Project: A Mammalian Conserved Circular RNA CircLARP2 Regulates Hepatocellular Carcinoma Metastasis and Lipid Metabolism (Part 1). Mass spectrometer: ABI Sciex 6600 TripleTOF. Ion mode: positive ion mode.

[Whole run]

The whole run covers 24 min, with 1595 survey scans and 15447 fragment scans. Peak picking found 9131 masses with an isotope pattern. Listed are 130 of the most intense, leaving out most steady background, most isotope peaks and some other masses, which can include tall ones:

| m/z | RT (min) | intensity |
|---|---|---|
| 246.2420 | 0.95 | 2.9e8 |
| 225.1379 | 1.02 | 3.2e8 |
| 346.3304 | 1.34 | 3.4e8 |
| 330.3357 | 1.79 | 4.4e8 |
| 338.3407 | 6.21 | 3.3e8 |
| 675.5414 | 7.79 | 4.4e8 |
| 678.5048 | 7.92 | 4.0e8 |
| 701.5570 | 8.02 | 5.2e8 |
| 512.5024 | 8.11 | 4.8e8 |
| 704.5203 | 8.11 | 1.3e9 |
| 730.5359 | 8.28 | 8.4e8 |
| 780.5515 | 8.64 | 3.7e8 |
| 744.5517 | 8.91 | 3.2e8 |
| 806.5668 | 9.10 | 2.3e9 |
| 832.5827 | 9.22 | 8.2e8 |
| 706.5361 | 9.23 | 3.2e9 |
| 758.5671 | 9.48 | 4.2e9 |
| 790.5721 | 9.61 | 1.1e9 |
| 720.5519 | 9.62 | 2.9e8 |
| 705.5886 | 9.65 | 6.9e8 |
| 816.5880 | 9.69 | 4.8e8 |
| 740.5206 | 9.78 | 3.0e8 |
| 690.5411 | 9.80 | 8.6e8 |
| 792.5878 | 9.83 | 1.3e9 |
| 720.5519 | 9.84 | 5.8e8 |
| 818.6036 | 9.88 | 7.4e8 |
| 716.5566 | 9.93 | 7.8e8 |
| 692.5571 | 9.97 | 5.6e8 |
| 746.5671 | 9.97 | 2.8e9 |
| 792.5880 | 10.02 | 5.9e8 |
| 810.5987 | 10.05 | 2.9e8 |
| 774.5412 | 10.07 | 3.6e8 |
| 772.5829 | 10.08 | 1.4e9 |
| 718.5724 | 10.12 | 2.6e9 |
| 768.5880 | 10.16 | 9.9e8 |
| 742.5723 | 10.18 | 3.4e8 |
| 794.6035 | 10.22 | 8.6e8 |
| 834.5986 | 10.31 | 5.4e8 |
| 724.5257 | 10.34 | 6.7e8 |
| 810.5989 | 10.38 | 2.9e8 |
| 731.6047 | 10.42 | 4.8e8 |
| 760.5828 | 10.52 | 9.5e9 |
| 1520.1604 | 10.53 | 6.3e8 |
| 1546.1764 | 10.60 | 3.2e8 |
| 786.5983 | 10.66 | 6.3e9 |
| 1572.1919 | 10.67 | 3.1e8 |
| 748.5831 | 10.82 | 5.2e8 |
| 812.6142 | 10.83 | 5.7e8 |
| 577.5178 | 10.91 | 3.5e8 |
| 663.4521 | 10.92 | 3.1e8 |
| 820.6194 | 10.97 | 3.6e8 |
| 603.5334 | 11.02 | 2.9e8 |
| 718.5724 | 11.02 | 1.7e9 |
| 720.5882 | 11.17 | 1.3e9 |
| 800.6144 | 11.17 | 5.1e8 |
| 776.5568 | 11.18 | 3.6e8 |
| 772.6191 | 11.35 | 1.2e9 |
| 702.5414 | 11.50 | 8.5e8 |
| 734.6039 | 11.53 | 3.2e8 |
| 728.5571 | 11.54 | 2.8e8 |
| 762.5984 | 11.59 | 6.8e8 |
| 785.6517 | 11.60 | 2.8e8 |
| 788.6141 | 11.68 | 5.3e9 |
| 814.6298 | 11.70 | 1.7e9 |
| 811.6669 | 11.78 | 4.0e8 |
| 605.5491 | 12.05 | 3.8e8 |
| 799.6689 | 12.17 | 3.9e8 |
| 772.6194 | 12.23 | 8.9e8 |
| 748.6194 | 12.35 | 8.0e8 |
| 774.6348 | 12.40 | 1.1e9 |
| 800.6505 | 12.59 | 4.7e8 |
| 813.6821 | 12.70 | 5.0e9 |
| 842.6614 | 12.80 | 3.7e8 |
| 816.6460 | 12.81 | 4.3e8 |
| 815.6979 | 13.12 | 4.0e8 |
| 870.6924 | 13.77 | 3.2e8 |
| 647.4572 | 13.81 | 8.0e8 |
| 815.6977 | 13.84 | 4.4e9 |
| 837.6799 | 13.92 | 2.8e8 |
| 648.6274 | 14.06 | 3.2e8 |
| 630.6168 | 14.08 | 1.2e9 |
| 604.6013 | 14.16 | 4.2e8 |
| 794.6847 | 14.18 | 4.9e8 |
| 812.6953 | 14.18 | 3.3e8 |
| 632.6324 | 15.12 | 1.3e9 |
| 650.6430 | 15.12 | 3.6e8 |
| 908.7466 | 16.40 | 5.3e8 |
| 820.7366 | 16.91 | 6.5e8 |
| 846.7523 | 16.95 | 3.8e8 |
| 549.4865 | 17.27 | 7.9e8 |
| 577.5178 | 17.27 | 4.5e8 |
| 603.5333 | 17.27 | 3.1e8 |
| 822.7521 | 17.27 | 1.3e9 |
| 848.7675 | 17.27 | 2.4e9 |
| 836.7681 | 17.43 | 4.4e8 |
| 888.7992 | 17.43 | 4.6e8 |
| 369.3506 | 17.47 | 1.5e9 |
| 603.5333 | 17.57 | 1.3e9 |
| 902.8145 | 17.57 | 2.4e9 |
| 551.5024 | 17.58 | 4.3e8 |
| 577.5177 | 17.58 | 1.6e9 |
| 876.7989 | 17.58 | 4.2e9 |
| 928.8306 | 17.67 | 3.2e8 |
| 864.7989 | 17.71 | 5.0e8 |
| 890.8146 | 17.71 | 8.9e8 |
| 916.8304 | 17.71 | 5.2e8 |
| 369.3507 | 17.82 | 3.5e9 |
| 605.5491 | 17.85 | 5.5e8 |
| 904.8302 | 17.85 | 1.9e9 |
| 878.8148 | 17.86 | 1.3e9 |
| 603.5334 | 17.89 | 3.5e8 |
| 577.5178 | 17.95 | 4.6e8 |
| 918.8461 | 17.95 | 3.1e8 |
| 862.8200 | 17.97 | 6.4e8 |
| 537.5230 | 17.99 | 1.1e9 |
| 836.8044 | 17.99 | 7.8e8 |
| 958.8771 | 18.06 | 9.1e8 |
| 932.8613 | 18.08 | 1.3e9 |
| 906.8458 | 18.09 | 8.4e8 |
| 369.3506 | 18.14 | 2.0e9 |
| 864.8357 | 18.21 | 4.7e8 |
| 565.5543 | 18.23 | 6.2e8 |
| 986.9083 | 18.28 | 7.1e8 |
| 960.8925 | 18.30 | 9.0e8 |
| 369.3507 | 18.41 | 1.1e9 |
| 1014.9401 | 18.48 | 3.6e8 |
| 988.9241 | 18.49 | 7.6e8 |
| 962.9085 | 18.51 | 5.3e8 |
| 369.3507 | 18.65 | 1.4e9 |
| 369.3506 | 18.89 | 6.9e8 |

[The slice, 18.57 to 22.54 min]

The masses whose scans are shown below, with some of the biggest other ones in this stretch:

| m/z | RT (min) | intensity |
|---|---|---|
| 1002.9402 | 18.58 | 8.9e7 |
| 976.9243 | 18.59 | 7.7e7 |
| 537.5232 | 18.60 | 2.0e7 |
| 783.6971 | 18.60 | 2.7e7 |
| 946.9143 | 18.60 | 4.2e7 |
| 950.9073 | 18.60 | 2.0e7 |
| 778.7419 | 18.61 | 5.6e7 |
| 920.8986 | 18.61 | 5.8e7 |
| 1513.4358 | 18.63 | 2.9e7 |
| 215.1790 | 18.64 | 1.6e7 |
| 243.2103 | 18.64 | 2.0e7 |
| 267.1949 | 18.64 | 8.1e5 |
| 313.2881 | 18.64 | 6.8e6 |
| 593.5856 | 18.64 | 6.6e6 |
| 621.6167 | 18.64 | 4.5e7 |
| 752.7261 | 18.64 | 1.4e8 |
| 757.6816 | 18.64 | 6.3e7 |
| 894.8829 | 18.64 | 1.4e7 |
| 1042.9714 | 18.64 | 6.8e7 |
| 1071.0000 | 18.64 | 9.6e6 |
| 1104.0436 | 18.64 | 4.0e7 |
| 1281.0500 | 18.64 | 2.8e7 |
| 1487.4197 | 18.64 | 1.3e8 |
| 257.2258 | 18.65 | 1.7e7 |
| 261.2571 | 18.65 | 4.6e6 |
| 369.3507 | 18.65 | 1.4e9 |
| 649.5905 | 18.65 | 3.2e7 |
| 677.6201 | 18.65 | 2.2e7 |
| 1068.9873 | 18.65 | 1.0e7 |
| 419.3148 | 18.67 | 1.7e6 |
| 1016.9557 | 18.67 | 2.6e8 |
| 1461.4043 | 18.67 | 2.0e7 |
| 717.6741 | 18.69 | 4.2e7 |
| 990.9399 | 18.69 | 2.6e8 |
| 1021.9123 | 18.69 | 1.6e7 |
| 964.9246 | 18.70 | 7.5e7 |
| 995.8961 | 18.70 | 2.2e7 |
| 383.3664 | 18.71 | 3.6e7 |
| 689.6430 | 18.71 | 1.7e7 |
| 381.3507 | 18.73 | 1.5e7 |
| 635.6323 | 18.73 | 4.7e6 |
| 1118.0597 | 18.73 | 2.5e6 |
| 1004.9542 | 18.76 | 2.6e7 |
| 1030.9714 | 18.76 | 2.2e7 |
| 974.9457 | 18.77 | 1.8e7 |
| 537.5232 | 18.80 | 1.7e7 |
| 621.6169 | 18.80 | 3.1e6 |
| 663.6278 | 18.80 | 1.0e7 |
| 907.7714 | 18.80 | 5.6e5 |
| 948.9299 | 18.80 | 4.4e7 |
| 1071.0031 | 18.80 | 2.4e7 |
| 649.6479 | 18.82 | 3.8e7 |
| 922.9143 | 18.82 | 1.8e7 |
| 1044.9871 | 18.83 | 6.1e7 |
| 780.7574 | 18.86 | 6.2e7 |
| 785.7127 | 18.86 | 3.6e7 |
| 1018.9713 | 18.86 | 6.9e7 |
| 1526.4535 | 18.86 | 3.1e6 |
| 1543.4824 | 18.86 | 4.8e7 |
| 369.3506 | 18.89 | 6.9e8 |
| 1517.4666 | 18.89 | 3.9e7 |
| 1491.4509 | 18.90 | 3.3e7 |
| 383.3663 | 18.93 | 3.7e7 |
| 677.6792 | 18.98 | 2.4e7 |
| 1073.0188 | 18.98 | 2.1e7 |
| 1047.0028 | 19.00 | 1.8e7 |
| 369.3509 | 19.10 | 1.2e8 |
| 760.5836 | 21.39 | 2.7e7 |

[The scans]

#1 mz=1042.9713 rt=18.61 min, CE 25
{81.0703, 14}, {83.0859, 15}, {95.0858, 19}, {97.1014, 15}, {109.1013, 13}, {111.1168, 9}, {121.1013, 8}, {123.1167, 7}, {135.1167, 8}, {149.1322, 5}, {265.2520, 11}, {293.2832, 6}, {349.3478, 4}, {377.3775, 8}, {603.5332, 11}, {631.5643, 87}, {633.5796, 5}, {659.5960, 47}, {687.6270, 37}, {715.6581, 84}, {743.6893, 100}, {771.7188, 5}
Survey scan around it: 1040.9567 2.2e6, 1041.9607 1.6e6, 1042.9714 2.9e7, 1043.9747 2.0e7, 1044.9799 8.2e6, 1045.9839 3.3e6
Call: Tentative composition C67H128NO6+.
Fragment ions:
81.0703 C6H9+
83.0859 C6H11+
95.0858 C7H11+
97.1014 C7H13+
109.1013 C8H13+
111.1168 C8H15+
121.1013 C9H13+
123.1167 C9H15+
135.1167 C10H15+
149.1322 C11H17+
265.2520 C18H33O+
293.2832 C20H37O+
349.3478 C24H45O+
377.3775 C26H49O+
603.5332 C39H71O4+
631.5643 C41H75O4+
659.5960 C43H79O4+
687.6270 C45H83O4+
715.6581 C47H87O4+
743.6893 C49H91O4+

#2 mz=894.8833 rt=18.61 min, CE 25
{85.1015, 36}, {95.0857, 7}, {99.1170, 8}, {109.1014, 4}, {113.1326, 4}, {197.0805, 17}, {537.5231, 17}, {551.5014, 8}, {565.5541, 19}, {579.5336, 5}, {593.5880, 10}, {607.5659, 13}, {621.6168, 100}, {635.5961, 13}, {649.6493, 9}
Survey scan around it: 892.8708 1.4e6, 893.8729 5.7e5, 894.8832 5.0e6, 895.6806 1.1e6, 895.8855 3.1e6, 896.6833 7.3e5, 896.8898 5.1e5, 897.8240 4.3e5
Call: Tentative composition C57H116NO5+.
Fragment ions:
85.1015 C6H13+
95.0857 C7H11+
99.1170 C7H15+
109.1014 C8H13+
113.1326 C8H17+
537.5231 C35H69O3+
565.5541 C37H73O3+
593.5880 C39H77O3+
621.6168 C41H81O3+
649.6493 C43H85O3+

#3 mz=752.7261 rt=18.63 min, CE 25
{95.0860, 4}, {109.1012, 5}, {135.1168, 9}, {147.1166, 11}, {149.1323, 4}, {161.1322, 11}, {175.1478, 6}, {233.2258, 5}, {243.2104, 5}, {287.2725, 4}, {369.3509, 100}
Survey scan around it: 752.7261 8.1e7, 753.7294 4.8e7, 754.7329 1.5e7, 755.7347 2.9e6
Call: Lipid: CE 24:1 (C51H90O2, [M+NH4]+).
Fragment ions:
95.0860 C7H11+
109.1012 C8H13+
135.1168 C10H15+
147.1166 C11H15+
149.1323 C11H17+
161.1322 C12H17+
175.1478 C13H19+
233.2258 C17H29+
243.2104 C18H27+
287.2725 C21H35+
369.3509 C27H45+

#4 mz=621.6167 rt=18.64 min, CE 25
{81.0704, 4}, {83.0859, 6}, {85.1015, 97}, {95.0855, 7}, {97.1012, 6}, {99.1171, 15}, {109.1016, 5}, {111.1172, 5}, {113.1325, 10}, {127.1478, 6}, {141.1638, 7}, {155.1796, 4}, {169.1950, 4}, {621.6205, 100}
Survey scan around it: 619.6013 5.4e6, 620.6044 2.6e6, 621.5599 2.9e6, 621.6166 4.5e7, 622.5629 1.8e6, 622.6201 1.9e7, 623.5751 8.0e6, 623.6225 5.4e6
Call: Level 4: C41H81O3+.
Fragment ions:
81.0704 C6H9+
83.0859 C6H11+
85.1015 C6H13+
95.0855 C7H11+
97.1012 C7H13+
99.1171 C7H15+
109.1016 C8H13+
111.1172 C8H15+
113.1325 C8H17+
127.1478 C9H19+
141.1638 C10H21+
155.1796 C11H23+
169.1950 C12H25+
621.6205 C41H81O3+ (precursor)

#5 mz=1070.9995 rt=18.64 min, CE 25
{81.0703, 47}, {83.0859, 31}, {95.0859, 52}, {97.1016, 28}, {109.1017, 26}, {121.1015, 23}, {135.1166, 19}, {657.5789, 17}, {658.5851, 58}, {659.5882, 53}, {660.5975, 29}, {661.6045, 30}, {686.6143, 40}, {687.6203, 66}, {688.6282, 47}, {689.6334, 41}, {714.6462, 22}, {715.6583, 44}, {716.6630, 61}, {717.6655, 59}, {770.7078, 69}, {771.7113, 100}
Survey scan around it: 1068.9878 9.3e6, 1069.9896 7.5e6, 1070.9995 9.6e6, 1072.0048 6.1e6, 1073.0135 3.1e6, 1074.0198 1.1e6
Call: The ion is C69H132NO6+. This scan alone may not settle the call.

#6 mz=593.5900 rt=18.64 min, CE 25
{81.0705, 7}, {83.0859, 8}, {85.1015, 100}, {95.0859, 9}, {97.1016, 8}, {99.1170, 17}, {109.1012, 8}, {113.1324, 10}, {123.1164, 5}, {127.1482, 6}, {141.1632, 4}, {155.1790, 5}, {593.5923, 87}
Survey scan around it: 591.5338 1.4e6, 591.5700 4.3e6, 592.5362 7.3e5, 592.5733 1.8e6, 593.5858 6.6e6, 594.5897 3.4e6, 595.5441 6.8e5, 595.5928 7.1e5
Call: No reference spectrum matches. No confident formula. Fragments with one fitting formula: 127.1482 C9H19+, 113.1324 C8H17+, 109.1012 C8H13+, 99.1170 C7H15+, 97.1016 C7H13+, 95.0859 C7H11+, 85.1015 C6H13+, 83.0859 C6H11+.

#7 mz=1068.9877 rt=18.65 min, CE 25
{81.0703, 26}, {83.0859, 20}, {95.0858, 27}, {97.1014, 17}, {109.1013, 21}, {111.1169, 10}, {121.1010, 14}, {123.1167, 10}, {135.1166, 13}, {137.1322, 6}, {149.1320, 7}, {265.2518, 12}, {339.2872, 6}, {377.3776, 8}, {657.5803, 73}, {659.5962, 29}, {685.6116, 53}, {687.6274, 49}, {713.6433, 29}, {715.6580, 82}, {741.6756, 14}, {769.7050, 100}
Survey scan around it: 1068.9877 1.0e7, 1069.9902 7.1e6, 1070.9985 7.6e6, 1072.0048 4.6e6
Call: Ion C69H130NO6+, likely [M+NH4]+ of C69H126O6; structure open. Class: Glycerolipids.
Fragment ions:
81.0703 C6H9+
83.0859 C6H11+
95.0858 C7H11+
97.1014 C7H13+
109.1013 C8H13+
111.1169 C8H15+
121.1010 C9H13+
123.1167 C9H15+
135.1166 C10H15+
137.1322 C10H17+
149.1320 C11H17+
265.2518 C18H33O+
377.3776 C26H49O+
657.5803 C43H77O4+
659.5962 C43H79O4+
685.6116 C45H81O4+
687.6274 C45H83O4+
713.6433 C47H85O4+
741.6756 C49H89O4+
769.7050 C51H93O4+

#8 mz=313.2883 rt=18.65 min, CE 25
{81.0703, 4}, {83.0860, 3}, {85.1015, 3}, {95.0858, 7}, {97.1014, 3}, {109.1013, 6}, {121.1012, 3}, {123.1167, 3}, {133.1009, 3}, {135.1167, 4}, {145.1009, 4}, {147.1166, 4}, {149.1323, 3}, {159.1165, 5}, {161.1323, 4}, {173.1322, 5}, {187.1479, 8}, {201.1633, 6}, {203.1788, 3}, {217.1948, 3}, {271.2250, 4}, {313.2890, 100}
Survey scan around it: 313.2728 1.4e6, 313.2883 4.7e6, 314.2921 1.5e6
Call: The ion is C23H37+.
Fragment ions:
81.0703 C6H9+
83.0860 C6H11+
85.1015 C6H13+
95.0858 C7H11+
97.1014 C7H13+
109.1013 C8H13+
121.1012 C9H13+
123.1167 C9H15+
133.1009 C10H13+
135.1167 C10H15+
145.1009 C11H13+
147.1166 C11H15+
149.1323 C11H17+
159.1165 C12H15+
161.1323 C12H17+
173.1322 C13H17+
187.1479 C14H19+
201.1633 C15H21+
203.1788 C15H23+
217.1948 C16H25+
313.2890 C23H37+ (precursor)

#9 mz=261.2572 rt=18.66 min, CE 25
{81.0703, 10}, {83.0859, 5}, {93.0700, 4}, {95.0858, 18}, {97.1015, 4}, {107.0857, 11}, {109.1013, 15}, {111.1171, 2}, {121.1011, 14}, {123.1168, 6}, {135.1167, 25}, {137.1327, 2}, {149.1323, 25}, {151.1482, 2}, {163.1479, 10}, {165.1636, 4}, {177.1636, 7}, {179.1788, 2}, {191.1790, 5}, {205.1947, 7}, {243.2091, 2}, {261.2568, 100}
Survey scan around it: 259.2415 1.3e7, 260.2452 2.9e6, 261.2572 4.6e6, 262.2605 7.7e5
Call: The ion is C19H33+. Class: Unsaturated hydrocarbons.
Fragment ions:
81.0703 C6H9+
83.0859 C6H11+
93.0700 C7H9+
95.0858 C7H11+
97.1015 C7H13+
107.0857 C8H11+
109.1013 C8H13+
111.1171 C8H15+
121.1011 C9H13+
123.1168 C9H15+
135.1167 C10H15+
137.1327 C10H17+
149.1323 C11H17+
151.1482 C11H19+
163.1479 C12H19+
165.1636 C12H21+
177.1636 C13H21+
179.1788 C13H23+
191.1790 C14H23+
205.1947 C15H25+
261.2568 C19H33+ (precursor)

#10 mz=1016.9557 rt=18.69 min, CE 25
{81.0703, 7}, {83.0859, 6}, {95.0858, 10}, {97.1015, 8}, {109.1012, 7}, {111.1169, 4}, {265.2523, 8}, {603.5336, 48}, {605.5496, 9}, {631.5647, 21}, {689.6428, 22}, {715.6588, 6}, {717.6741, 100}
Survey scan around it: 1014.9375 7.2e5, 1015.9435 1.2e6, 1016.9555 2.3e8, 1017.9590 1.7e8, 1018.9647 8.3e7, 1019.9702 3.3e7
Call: Level 3: TG 62:2 | C65H122O6 | [M+NH4]+.
Fragment ions:
81.0703 C6H9+
83.0859 C6H11+
95.0858 C7H11+
97.1015 C7H13+
109.1012 C8H13+
111.1169 C8H15+
265.2523 C18H33O+
603.5336 C39H71O4+
605.5496 C39H73O4+
631.5647 C41H75O4+
689.6428 C45H85O4+
715.6588 C47H87O4+
717.6741 C47H89O4+

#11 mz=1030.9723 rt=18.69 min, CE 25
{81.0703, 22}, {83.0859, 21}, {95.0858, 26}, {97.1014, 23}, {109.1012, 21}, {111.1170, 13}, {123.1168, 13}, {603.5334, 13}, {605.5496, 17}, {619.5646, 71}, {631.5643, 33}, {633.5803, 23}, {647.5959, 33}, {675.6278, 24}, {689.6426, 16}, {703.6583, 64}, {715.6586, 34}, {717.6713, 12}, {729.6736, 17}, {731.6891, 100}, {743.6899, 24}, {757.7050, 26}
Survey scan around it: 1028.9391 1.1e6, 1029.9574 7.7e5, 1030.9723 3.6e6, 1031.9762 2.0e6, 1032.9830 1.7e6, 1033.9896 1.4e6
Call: Tentative composition C66H128NO6+.
Fragment ions:
81.0703 C6H9+
83.0859 C6H11+
95.0858 C7H11+
97.1014 C7H13+
109.1012 C8H13+
111.1170 C8H15+
123.1168 C9H15+
603.5334 C39H71O4+
605.5496 C39H73O4+
619.5646 C40H75O4+
631.5643 C41H75O4+
633.5803 C41H77O4+
647.5959 C42H79O4+
675.6278 C44H83O4+
689.6426 C45H85O4+
703.6583 C46H87O4+
715.6586 C47H87O4+
743.6899 C49H91O4+
757.7050 C50H93O4+

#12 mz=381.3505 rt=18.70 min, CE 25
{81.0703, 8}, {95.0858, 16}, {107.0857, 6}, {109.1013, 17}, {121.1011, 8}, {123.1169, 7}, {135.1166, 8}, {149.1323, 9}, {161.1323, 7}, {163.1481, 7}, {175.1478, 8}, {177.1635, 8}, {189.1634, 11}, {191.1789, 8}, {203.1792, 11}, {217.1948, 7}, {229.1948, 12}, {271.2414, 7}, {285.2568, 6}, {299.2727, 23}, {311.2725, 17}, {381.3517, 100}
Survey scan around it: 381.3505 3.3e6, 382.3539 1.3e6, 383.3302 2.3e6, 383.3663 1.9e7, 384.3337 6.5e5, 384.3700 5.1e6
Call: The ion is C28H45+.
Fragment ions:
81.0703 C6H9+
95.0858 C7H11+
107.0857 C8H11+
109.1013 C8H13+
121.1011 C9H13+
123.1169 C9H15+
135.1166 C10H15+
149.1323 C11H17+
161.1323 C12H17+
163.1481 C12H19+
175.1478 C13H19+
177.1635 C13H21+
189.1634 C14H21+
191.1789 C14H23+
203.1792 C15H23+
217.1948 C16H25+
229.1948 C17H25+
271.2414 C20H31+
299.2727 C22H35+
311.2725 C23H35+
381.3517 C28H45+ (precursor)

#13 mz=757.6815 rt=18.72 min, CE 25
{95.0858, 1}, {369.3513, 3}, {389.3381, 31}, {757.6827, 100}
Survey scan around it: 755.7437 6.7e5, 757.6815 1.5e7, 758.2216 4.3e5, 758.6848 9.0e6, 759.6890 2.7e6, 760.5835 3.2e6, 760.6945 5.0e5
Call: Appears at about the same time as scan 3, and together they fit one molecule, C51H90O2, as [M+NH4]+ there and [M+Na]+ here. Tentatively the lipid CE 24:1 (C51H90O2, [M+Na]+).
Fragment ions:
95.0858 C7H11+
369.3513 C27H45+
389.3381 C24H46NaO2+
757.6827 C51H90NaO2+ (precursor)

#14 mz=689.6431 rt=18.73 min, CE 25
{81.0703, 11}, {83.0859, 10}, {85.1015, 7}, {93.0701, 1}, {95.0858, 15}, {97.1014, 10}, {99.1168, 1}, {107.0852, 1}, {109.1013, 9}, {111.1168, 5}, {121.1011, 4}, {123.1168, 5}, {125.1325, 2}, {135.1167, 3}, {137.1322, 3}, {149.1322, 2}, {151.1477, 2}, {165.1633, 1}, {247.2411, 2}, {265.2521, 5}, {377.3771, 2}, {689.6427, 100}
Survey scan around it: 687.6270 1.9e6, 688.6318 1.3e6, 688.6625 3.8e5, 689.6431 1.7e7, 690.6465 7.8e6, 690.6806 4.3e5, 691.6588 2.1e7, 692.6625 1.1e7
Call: Tentative composition C45H85O4+.
Fragment ions:
81.0703 C6H9+
83.0859 C6H11+
85.1015 C6H13+
93.0701 C7H9+
95.0858 C7H11+
97.1014 C7H13+
99.1168 C7H15+
107.0852 C8H11+
109.1013 C8H13+
111.1168 C8H15+
121.1011 C9H13+
123.1168 C9H15+
125.1325 C9H17+
135.1167 C10H15+
137.1322 C10H17+
149.1322 C11H17+
151.1477 C11H19+
165.1633 C12H21+
265.2521 C18H33O+
377.3771 C26H49O+
689.6427 C45H85O4+ (precursor)

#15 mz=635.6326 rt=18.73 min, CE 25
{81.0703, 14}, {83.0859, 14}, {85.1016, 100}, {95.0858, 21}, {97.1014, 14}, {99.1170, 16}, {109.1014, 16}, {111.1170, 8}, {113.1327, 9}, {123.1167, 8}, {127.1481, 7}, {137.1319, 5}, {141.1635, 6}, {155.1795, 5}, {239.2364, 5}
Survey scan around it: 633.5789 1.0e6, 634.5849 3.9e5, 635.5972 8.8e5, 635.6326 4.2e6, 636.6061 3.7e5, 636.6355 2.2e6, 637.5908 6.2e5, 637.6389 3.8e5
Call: Level 4: C42H82O3 | [M+H]+.
Fragment ions:
81.0703 C6H9+
83.0859 C6H11+
85.1016 C6H13+
95.0858 C7H11+
97.1014 C7H13+
99.1170 C7H15+
109.1014 C8H13+
111.1170 C8H15+
113.1327 C8H17+
123.1167 C9H15+
127.1481 C9H19+
137.1319 C10H17+
141.1635 C10H21+
155.1795 C11H23+
239.2364 C16H31O+

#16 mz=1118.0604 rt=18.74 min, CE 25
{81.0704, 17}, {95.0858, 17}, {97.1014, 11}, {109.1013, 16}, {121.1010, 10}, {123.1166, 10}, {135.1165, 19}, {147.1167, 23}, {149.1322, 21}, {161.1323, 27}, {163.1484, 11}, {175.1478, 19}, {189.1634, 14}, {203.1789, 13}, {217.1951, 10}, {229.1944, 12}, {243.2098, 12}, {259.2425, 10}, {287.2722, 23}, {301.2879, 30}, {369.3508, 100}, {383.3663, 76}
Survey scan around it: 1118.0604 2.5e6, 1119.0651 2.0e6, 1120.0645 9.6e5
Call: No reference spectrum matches. No confident formula. Fragments with one fitting formula: 163.1484 C12H19+, 161.1323 C12H17+, 149.1322 C11H17+, 147.1167 C11H15+, 135.1165 C10H15+, 123.1166 C9H15+, 121.1010 C9H13+, 109.1013 C8H13+, 97.1014 C7H13+, 95.0858 C7H11+, 81.0704 C6H9+.

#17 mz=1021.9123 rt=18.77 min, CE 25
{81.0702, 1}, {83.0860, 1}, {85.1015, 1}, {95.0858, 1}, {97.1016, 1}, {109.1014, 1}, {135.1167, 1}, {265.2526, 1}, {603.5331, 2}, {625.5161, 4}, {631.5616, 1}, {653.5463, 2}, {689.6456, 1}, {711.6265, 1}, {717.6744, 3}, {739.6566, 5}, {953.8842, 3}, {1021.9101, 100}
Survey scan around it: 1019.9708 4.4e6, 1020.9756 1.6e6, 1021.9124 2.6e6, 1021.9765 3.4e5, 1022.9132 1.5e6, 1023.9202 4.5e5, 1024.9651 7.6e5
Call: Appears at about the same time as scan 10, and together they fit one molecule, C65H122O6, as [M+NH4]+ there and [M+Na]+ here. The ion is then C65H122NaO6+.
Fragment ions:
81.0702 C6H9+
83.0860 C6H11+
85.1015 C6H13+
95.0858 C7H11+
97.1016 C7H13+
109.1014 C8H13+
135.1167 C10H15+
265.2526 C18H33O+
625.5161 C39H70NaO4+
653.5463 C41H74NaO4+
689.6456 C45H85O4+
711.6265 C45H84NaO4+
739.6566 C47H88NaO4+
1021.9101 C65H122NaO6+ (precursor)

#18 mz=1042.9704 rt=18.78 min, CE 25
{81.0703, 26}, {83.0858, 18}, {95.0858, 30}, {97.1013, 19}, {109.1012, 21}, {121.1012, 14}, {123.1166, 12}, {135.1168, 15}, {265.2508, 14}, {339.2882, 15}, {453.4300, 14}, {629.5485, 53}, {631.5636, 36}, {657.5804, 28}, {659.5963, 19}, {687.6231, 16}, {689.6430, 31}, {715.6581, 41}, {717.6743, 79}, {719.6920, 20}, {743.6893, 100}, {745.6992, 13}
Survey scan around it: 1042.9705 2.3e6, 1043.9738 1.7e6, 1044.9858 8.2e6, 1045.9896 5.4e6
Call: Tentative composition C67H128NO6+.
Fragment ions:
81.0703 C6H9+
83.0858 C6H11+
95.0858 C7H11+
97.1013 C7H13+
109.1012 C8H13+
121.1012 C9H13+
123.1166 C9H15+
135.1168 C10H15+
453.4300 C29H57O3+
657.5804 C43H77O4+
659.5963 C43H79O4+
689.6430 C45H85O4+
715.6581 C47H87O4+
717.6743 C47H89O4+
719.6920 C47H91O4+
743.6893 C49H91O4+

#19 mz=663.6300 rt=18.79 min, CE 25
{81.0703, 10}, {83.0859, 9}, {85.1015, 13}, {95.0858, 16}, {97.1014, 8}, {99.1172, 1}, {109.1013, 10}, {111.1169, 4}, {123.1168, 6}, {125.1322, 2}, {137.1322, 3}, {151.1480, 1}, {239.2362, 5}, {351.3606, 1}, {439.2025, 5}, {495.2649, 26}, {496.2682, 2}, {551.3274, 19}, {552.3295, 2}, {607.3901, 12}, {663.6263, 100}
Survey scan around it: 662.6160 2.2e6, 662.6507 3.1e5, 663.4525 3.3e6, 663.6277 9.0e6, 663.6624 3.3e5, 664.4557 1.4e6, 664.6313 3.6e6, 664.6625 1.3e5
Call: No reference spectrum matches. No confident formula. Fragments with one fitting formula: 151.1480 C11H19+, 137.1322 C10H17+, 125.1322 C9H17+, 123.1168 C9H15+, 111.1169 C8H15+, 109.1013 C8H13+, 99.1172 C7H15+, 97.1014 C7H13+, 95.0858 C7H11+, 85.1015 C6H13+, 83.0859 C6H11+, 81.0703 C6H9+.

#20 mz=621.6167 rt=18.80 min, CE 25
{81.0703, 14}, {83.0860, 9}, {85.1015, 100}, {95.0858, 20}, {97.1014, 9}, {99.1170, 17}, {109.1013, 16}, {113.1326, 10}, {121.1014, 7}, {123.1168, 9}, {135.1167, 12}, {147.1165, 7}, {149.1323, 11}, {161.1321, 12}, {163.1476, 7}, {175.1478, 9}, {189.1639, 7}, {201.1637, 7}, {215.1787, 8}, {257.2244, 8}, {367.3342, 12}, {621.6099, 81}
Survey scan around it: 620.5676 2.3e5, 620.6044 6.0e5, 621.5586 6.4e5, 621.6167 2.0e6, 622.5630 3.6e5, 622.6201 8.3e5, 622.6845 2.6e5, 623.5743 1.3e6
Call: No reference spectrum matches. Candidate ion formulas, none certain: C41H81O3+, score 0.88. If right, neutral C41H80O3, [M+H]+. If C41H81O3+: fragments: 215.1787 C16H23+, 201.1637 C15H21+, 189.1639 C14H21+, 175.1478 C13H19+, 163.1476 C12H19+, 161.1321 C12H17+, 149.1323 C11H17+, 147.1165 C11H15+, 135.1167 C10H15+, 123.1168 C9H15+, 121.1014 C9H13+, 113.1326 C8H17+, 109.1013 C8H13+, 99.1170 C7H15+, 97.1014 C7H13+, 95.0858 C7H11+, 85.1015 C6H13+, 83.0860 C6H11+, 81.0703 C6H9+.

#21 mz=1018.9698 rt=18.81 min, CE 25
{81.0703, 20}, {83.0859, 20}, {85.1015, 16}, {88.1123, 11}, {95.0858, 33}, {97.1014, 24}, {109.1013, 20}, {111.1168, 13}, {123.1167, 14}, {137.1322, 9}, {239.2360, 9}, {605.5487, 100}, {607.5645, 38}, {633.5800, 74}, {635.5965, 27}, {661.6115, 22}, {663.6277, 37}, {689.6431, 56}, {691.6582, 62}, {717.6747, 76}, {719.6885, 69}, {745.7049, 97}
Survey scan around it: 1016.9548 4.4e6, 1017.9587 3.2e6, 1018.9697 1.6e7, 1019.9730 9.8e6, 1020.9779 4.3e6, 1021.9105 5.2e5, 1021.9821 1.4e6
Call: The ion is C65H128NO6+. Class: Glycerolipids.
Fragment ions:
81.0703 C6H9+
83.0859 C6H11+
85.1015 C6H13+
95.0858 C7H11+
97.1014 C7H13+
109.1013 C8H13+
111.1168 C8H15+
123.1167 C9H15+
137.1322 C10H17+
607.5645 C39H75O4+
633.5800 C41H77O4+
635.5965 C41H79O4+
661.6115 C43H81O4+
663.6277 C43H83O4+
689.6431 C45H85O4+
691.6582 C45H87O4+
717.6747 C47H89O4+
745.7049 C49H93O4+

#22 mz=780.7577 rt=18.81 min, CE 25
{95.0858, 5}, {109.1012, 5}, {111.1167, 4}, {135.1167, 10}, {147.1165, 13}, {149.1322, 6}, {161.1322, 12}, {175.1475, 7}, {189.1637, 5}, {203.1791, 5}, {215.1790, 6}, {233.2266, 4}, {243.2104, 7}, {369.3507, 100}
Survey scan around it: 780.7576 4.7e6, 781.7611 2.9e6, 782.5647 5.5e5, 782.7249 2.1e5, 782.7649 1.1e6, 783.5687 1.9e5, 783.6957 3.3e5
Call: Probably CE 26:1, C53H94O2, as [M+NH4]+.
Fragment ions:
95.0858 C7H11+
109.1012 C8H13+
111.1167 C8H15+
135.1167 C10H15+
147.1165 C11H15+
149.1322 C11H17+
161.1322 C12H17+
175.1475 C13H19+
189.1637 C14H21+
203.1791 C15H23+
215.1790 C16H23+
233.2266 C17H29+
243.2104 C18H27+
369.3507 C27H45+

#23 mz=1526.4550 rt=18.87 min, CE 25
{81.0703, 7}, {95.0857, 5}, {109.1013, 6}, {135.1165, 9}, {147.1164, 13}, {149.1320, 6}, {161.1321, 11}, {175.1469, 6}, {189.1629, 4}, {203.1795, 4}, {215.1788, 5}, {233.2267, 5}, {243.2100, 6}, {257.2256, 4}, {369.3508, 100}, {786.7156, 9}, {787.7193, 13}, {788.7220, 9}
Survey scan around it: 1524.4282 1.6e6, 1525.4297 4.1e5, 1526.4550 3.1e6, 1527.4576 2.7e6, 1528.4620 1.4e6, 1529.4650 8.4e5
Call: Comes out with scan 22, and the two masses fit one molecule, C53H94O2, as [M+NH4]+ there and [2M+H]+ here. Tentatively the lipid CE 26:1 (C53H94O2, [2M+H]+). Another ion of the same compound would help confirm this.
Fragment ions:
81.0703 C6H9+
95.0857 C7H11+
109.1013 C8H13+
135.1165 C10H15+
147.1164 C11H15+
149.1320 C11H17+
161.1321 C12H17+
189.1629 C14H21+
203.1795 C15H23+
215.1788 C16H23+
233.2267 C17H29+
243.2100 C18H27+
257.2256 C19H29+
369.3508 C27H45+

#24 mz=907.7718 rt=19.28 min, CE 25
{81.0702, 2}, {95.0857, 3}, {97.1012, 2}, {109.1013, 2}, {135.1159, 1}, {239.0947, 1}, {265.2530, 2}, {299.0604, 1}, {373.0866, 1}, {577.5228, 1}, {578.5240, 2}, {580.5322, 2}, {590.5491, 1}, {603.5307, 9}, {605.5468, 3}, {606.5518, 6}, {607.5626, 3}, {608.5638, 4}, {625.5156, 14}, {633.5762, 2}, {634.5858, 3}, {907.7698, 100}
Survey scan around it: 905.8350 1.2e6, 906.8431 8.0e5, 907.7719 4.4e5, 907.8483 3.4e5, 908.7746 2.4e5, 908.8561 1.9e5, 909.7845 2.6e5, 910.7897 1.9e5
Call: Tentative composition C57H104NaO6+.
Fragment ions:
81.0702 C6H9+
95.0857 C7H11+
97.1012 C7H13+
109.1013 C8H13+
135.1159 C10H15+
265.2530 C18H33O+
603.5307 C37H72NaO4+
605.5468 C37H74NaO4+
607.5626 C37H76NaO4+
625.5156 C39H70NaO4+
907.7698 C57H104NaO6+ (precursor)

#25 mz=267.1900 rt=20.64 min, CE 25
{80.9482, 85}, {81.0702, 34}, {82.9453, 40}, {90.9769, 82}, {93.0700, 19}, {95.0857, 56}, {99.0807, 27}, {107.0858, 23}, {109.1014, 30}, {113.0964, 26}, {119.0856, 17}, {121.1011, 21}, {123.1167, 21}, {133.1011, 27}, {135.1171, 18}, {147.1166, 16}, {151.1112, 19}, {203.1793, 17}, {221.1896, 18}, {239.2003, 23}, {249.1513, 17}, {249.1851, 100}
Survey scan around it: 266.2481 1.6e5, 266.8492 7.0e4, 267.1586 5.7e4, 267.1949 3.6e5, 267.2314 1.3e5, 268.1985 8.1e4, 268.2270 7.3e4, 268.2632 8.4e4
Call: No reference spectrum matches. No confident formula. Fragments with one fitting formula: 147.1166 C11H15+, 135.1171 C10H15+, 133.1011 C10H13+, 123.1167 C9H15+, 121.1011 C9H13+, 119.0856 C9H11+, 109.1014 C8H13+, 107.0858 C8H11+, 95.0857 C7H11+, 93.0700 C7H9+, 81.0702 C6H9+.

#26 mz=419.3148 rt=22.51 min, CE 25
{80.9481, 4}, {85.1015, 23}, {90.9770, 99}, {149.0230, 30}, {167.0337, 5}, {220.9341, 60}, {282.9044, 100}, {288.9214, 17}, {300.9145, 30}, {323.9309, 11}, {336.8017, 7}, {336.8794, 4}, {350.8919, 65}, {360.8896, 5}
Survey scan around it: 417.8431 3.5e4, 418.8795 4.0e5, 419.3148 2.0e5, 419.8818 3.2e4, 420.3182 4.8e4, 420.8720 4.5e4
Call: The ion is C26H43O4+. Much of the strong signal is not assigned to this ion. The spectrum may be mixed.

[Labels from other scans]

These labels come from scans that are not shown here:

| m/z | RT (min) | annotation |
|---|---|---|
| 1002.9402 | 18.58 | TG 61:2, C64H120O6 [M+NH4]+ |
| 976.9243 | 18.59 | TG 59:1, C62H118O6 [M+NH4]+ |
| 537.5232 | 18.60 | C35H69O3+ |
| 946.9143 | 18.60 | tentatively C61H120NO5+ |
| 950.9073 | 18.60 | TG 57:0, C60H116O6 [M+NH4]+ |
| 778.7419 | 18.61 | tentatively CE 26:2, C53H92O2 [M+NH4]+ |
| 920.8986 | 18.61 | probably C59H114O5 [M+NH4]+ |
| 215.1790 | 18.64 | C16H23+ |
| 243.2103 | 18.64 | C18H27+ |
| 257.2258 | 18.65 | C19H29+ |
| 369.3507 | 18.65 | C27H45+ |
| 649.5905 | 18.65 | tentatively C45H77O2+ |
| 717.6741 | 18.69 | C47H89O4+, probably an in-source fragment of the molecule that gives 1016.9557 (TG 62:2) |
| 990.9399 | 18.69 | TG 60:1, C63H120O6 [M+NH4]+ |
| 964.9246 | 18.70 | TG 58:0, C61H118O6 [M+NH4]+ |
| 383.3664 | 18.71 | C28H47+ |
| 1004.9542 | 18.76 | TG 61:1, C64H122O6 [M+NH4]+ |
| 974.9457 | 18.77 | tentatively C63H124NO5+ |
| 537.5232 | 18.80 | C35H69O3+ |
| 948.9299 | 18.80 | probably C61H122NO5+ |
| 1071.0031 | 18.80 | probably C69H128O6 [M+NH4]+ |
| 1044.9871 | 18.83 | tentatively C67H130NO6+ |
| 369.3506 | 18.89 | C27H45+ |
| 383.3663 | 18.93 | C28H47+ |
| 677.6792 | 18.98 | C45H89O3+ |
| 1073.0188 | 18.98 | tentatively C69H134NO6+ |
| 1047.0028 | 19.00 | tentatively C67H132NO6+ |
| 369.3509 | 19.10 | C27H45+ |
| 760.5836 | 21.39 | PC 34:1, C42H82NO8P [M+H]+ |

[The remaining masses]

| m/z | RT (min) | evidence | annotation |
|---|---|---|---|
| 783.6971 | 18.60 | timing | probably [M+Na]+ of the molecule that gives 778.7419 (tentatively CE 26:2) |
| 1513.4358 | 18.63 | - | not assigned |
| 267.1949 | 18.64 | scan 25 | not assigned |
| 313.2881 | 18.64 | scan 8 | C23H37+ |
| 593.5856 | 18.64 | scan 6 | not assigned |
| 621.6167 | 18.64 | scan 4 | C41H81O3+ |
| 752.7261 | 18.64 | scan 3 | CE 24:1, C51H90O2 [M+NH4]+ |
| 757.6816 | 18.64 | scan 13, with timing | probably [M+Na]+ of the molecule that gives 752.7261 (CE 24:1) |
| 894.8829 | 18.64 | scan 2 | tentatively C57H116NO5+ |
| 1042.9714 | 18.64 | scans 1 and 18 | tentatively C67H128NO6+ |
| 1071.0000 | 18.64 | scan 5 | probably C69H132NO6+ |
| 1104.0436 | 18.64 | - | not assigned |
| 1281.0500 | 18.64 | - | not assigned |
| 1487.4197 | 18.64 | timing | probably [2M+NH4]+ of the molecule that gives 752.7261 (CE 24:1) |
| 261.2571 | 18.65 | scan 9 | C19H33+ |
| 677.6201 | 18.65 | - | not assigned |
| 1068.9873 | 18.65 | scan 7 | probably C69H126O6 [M+NH4]+ |
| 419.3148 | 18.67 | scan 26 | probably C26H43O4+ (the spectrum may be mixed) |
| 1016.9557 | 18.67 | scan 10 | TG 62:2, C65H122O6 [M+NH4]+ |
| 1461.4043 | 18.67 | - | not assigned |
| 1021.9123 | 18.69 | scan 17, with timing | probably [M+Na]+ of the molecule that gives 1016.9557 (TG 62:2) |
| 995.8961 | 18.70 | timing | probably [M+Na]+ of the molecule that gives 990.9399 (TG 60:1) |
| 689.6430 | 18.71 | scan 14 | tentatively C45H85O4+ |
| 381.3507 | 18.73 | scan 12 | C28H45+ |
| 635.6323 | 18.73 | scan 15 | probably C42H82O3 [M+H]+ |
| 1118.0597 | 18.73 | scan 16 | not assigned |
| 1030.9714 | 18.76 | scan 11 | tentatively C66H128NO6+ |
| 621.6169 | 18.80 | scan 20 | not assigned |
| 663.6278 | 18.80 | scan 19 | not assigned |
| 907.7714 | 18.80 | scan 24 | tentatively C57H104NaO6+ |
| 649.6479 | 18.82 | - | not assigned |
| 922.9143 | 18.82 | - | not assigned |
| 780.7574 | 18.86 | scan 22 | likely CE 26:1, C53H94O2 [M+NH4]+ |
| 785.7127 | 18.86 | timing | probably [M+Na]+ of the molecule that gives 780.7574 (likely CE 26:1) |
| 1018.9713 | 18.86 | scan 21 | C65H128NO6+ |
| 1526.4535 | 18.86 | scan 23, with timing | probably [2M+H]+ of the molecule that gives 780.7574 (likely CE 26:1) |
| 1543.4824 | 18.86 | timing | probably [2M+NH4]+ of the molecule that gives 780.7574 (likely CE 26:1) |
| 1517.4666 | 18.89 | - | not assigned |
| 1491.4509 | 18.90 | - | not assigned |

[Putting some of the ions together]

- At 18.61 min, 2 masses probably come from one molecule, tentatively CE 26:2 (C53H92O2): 778.7419 [M+NH4]+ and 783.6971 [M+Na]+.
- At 18.64 min, 3 masses probably come from one molecule, CE 24:1 (C51H90O2): 752.7261 [M+NH4]+, 757.6816 [M+Na]+ and 1487.4197 [2M+NH4]+.
- At 18.67 min, 3 masses probably come from one molecule, TG 62:2 (C65H122O6): 1016.9557 [M+NH4]+, 1021.9123 [M+Na]+ and 717.6741 fragment.
- At 18.69 min, 2 masses probably come from one molecule, TG 60:1 (C63H120O6): 990.9399 [M+NH4]+ and 995.8961 [M+Na]+.
- At 18.86 min, 4 masses probably come from one molecule, likely CE 26:1 (C53H94O2): 780.7574 [M+NH4]+, 785.7127 [M+Na]+, 1526.4535 [2M+H]+ and 1543.4824 [2M+NH4]+.